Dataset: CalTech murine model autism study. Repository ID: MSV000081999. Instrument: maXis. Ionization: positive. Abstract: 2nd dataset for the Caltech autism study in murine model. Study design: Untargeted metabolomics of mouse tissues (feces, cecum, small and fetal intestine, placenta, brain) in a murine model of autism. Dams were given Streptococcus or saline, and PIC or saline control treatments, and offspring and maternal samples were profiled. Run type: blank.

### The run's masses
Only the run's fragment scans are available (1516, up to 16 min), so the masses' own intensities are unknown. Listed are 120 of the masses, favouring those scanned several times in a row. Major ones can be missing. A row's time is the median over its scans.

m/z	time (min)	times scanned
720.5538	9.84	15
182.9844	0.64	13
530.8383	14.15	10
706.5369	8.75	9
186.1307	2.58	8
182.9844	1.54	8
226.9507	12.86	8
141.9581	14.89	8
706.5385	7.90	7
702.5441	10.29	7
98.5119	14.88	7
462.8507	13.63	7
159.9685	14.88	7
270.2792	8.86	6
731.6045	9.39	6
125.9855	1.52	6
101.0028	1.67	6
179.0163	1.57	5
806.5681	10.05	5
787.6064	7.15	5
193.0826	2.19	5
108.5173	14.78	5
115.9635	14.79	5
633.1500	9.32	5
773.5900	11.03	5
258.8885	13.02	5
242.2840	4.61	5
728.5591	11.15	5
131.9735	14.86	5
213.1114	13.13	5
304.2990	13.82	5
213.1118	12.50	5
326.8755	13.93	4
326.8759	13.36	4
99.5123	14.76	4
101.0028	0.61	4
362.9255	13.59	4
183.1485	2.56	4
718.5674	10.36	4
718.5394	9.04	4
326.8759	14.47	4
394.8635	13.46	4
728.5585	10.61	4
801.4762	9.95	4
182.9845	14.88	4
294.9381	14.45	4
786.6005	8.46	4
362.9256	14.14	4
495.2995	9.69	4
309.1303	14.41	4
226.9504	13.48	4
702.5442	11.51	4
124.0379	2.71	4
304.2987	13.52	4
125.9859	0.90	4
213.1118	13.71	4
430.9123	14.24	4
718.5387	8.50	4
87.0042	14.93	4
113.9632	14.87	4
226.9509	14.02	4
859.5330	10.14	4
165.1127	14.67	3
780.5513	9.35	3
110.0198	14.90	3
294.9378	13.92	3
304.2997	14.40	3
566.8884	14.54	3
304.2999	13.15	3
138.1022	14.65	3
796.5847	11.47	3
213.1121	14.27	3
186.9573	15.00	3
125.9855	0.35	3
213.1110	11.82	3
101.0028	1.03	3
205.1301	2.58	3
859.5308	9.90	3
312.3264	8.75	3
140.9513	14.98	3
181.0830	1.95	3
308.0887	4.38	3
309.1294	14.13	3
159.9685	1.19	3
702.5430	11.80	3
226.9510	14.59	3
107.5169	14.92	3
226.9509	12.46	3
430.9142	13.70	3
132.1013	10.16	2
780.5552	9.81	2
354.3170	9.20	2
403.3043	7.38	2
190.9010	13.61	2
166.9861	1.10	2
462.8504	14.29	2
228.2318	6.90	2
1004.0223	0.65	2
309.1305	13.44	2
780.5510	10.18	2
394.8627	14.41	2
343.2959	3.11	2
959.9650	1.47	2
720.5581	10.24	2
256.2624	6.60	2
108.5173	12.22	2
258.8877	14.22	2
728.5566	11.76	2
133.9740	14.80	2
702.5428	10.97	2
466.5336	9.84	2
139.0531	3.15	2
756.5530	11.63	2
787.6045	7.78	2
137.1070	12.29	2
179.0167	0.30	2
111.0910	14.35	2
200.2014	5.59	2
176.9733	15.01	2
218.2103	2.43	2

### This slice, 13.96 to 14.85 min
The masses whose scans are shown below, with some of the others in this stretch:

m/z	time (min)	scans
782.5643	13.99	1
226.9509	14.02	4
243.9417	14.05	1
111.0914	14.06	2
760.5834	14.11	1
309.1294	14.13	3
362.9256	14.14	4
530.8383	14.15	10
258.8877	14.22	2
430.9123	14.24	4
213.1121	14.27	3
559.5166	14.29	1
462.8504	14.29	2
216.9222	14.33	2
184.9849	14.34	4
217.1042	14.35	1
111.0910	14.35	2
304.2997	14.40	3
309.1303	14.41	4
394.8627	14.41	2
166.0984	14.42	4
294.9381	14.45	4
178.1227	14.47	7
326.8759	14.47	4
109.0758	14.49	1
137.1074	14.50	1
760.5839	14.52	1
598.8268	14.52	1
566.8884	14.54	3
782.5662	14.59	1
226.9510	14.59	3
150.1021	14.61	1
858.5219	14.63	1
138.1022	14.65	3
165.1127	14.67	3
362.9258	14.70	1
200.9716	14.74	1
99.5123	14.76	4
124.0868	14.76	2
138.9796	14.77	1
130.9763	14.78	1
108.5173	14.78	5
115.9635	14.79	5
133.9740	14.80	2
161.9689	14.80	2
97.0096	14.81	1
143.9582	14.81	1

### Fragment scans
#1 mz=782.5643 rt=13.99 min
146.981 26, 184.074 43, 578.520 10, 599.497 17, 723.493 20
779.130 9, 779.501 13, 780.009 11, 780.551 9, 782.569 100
Tentative composition C42H82NNaO8P+. Likely class: Glycerophospholipids.
Peak formulas, by exact mass: 146.981 C2H5NaO4P+ | 723.493 C39H73NaO8P+ | 782.569 precursor

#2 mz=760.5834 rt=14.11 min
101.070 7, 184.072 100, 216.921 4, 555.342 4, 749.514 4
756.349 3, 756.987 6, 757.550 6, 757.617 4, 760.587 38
[M+H]+ of PC 34:1, C42H82NO8P (rule-based lipid annotation).
Peak formulas, by exact mass: 184.072 C5H15NO4P+ | 760.587 precursor

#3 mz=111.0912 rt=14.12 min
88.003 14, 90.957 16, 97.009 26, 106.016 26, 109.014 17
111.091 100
Tentative composition C6H11N2+.

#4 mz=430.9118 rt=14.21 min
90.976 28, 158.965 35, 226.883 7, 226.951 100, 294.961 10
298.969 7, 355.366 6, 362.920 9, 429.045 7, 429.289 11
Reads as salt cluster ion.

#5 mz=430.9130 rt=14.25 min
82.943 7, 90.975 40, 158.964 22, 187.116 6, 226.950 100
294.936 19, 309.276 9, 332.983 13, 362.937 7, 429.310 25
Reads as salt cluster ion.

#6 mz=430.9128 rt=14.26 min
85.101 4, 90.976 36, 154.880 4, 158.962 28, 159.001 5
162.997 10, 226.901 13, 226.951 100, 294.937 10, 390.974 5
Reads as salt cluster ion.

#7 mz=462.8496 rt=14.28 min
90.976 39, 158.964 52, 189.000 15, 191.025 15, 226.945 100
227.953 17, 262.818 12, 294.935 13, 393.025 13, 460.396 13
Reads as inorganic or metal-containing ion. A better scan would help confirm this.

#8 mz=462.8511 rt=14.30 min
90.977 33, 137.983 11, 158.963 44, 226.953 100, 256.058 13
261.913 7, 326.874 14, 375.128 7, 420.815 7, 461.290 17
Reads as inorganic or metal-containing ion.

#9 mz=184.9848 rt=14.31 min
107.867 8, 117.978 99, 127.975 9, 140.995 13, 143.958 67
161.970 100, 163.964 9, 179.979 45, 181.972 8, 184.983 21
Reads as inorganic or metal-containing ion.

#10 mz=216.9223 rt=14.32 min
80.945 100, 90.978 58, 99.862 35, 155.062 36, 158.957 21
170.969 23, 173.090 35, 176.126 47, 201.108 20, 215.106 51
Probably not a sample metabolite as such: salt cluster ion, C2O2ClF3Na3+. A better scan would help confirm this.

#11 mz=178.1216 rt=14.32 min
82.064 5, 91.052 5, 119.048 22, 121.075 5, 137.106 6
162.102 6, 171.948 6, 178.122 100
Ion C11H16NO+, likely [M+H]+ of C11H15NO; structure open.
Peak formulas, by exact mass: 82.064 C5H8N+ | 119.048 C8H7O+ | 178.122 precursor

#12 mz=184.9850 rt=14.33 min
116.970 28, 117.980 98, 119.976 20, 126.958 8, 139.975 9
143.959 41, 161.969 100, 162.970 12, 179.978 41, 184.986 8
Reads as inorganic or metal-containing ion.

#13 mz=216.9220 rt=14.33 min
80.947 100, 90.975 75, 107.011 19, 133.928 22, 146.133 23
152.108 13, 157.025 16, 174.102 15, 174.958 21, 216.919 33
Probably not a sample metabolite as such: salt cluster ion, C2H2O4ClNa4+. A better scan would help confirm this.

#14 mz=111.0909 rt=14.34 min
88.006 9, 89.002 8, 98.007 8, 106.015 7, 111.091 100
Tentative composition C6H11N2+. A better scan would help confirm this.

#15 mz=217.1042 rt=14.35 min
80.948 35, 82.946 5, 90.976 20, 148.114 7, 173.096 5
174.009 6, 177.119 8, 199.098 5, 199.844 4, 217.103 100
Reads as inorganic or metal-containing ion.

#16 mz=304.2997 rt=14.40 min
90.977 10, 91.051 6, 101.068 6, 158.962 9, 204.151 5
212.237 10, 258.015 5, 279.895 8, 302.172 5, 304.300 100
Tentative composition C21H38N+.

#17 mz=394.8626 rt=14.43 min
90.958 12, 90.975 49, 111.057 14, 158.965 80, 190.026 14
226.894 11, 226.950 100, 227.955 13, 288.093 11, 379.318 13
Reads as inorganic or metal-containing ion. A better scan would help confirm this.

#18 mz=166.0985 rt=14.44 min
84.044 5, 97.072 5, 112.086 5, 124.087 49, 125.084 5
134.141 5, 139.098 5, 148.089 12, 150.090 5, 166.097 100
Tentative composition C8H12N3O+. A better scan would help confirm this.
Peak formulas, by exact mass: 84.044 C4H6NO+ | 112.086 C5H10N3+ | 124.087 C6H10N3+ | 166.097 precursor
Ranked candidates for C8H11N3O [M+H]+: N-(2,5-dimethylpyrimidin-4-yl)acetamide, CC(=O)Nc1nc(C)ncc1C (in silico), p=0.06 | CC(=O)Nc1cnc(C)nc1C (in silico), p=0.03 | CC(=O)Nc1nc(C)cnc1C (in silico), p=0.03 | something else, p=0.88

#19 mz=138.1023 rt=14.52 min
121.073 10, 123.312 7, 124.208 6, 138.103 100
Tentative composition C7H12N3+. A better scan would help confirm this.

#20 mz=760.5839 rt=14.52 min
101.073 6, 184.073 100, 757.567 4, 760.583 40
Ion C42H83NO8P+, likely [M+H]+ of C42H82NO8P; structure open. Likely class: Glycerophospholipids. A better scan would help confirm this.
Peak formulas, by exact mass: 184.073 C5H15NO4P+ | 760.583 precursor

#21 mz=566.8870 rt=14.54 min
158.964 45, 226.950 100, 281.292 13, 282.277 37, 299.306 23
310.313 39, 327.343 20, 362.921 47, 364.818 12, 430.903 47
Reads as salt cluster ion. A better scan would help confirm this.

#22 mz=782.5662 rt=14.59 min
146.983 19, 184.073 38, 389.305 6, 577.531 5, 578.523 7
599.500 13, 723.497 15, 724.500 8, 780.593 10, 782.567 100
Tentative composition C42H82NNaO8P+. Likely class: Glycerophospholipids.
Peak formulas, by exact mass: 723.497 C39H73NaO8P+ | 782.567 precursor

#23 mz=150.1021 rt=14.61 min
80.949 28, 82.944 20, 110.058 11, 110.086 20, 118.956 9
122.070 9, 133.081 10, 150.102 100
Tentative composition C8H12N3+. A better scan would help confirm this.

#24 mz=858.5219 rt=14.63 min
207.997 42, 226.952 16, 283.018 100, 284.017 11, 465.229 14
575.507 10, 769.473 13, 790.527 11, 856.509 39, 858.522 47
A weak lead: PS 40:6, C46H78NO10P, [M+Na]+. A better scan would help confirm this.
Peak formulas, by exact mass: 207.997 C3H8NNaO6P+ | 283.018 C6H13NaO9P+ | 858.522 precursor

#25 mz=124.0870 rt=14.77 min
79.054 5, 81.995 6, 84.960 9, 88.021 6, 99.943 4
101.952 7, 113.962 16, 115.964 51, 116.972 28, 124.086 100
Reads as inorganic or metal-containing ion.

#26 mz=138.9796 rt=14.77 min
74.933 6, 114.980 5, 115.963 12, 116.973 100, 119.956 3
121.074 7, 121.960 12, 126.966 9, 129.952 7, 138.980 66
Reads as inorganic or metal-containing ion.

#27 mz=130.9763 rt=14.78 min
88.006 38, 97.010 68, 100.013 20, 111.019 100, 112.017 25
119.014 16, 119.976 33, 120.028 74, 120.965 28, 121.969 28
No formula scored well. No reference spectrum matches.

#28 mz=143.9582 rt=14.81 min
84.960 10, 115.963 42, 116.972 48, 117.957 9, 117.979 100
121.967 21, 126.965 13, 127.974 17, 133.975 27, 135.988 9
Reads as inorganic or metal-containing ion.

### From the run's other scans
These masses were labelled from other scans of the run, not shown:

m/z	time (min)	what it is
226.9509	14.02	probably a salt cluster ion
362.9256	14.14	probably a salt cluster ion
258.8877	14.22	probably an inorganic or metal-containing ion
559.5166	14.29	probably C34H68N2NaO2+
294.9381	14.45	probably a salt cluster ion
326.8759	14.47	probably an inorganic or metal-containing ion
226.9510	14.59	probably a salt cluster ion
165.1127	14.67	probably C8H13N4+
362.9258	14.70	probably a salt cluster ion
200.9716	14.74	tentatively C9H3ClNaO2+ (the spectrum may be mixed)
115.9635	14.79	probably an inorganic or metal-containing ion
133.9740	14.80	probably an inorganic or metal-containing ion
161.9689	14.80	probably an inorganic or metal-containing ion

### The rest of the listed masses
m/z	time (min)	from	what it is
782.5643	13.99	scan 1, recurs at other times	tentatively C42H82NNaO8P+ (perhaps background, or a peak's tail)
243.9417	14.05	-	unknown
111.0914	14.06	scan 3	tentatively C6H11N2+
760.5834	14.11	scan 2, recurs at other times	PC 34:1, C42H82NO8P [M+H]+ (perhaps background, or a peak's tail)
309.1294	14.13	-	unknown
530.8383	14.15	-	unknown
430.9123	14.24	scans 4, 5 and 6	probably a salt cluster ion
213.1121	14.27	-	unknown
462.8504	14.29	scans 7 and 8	probably an inorganic or metal-containing ion
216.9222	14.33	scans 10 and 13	probably a salt cluster ion
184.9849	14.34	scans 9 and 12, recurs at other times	probably an inorganic or metal-containing ion (perhaps background, or a peak's tail)
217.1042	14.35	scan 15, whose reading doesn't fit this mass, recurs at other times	unknown (perhaps background, or a peak's tail)
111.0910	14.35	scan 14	tentatively C6H11N2+
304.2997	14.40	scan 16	tentatively C21H38N+
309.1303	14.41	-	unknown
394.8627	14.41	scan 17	probably an inorganic or metal-containing ion
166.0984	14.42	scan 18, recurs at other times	tentatively C8H12N3O+ (perhaps background, or a peak's tail)
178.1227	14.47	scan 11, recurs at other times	probably C11H15NO [M+H]+ (perhaps background, or a peak's tail)
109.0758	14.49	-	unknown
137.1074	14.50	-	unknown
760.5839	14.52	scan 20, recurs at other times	probably C42H82NO8P [M+H]+ (perhaps background, or a peak's tail)
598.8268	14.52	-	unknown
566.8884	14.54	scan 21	probably a salt cluster ion
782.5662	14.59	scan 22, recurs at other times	tentatively C42H82NNaO8P+ (perhaps background, or a peak's tail)
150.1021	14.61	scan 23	tentatively C8H12N3+
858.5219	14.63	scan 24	tentatively PS 40:6, C46H78NO10P [M+Na]+
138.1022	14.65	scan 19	tentatively C7H12N3+
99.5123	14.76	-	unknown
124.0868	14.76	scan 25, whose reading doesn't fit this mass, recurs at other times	unknown (perhaps background, or a peak's tail)
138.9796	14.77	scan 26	probably an inorganic or metal-containing ion
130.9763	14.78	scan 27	unknown
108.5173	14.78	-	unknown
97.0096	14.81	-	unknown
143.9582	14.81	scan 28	probably an inorganic or metal-containing ion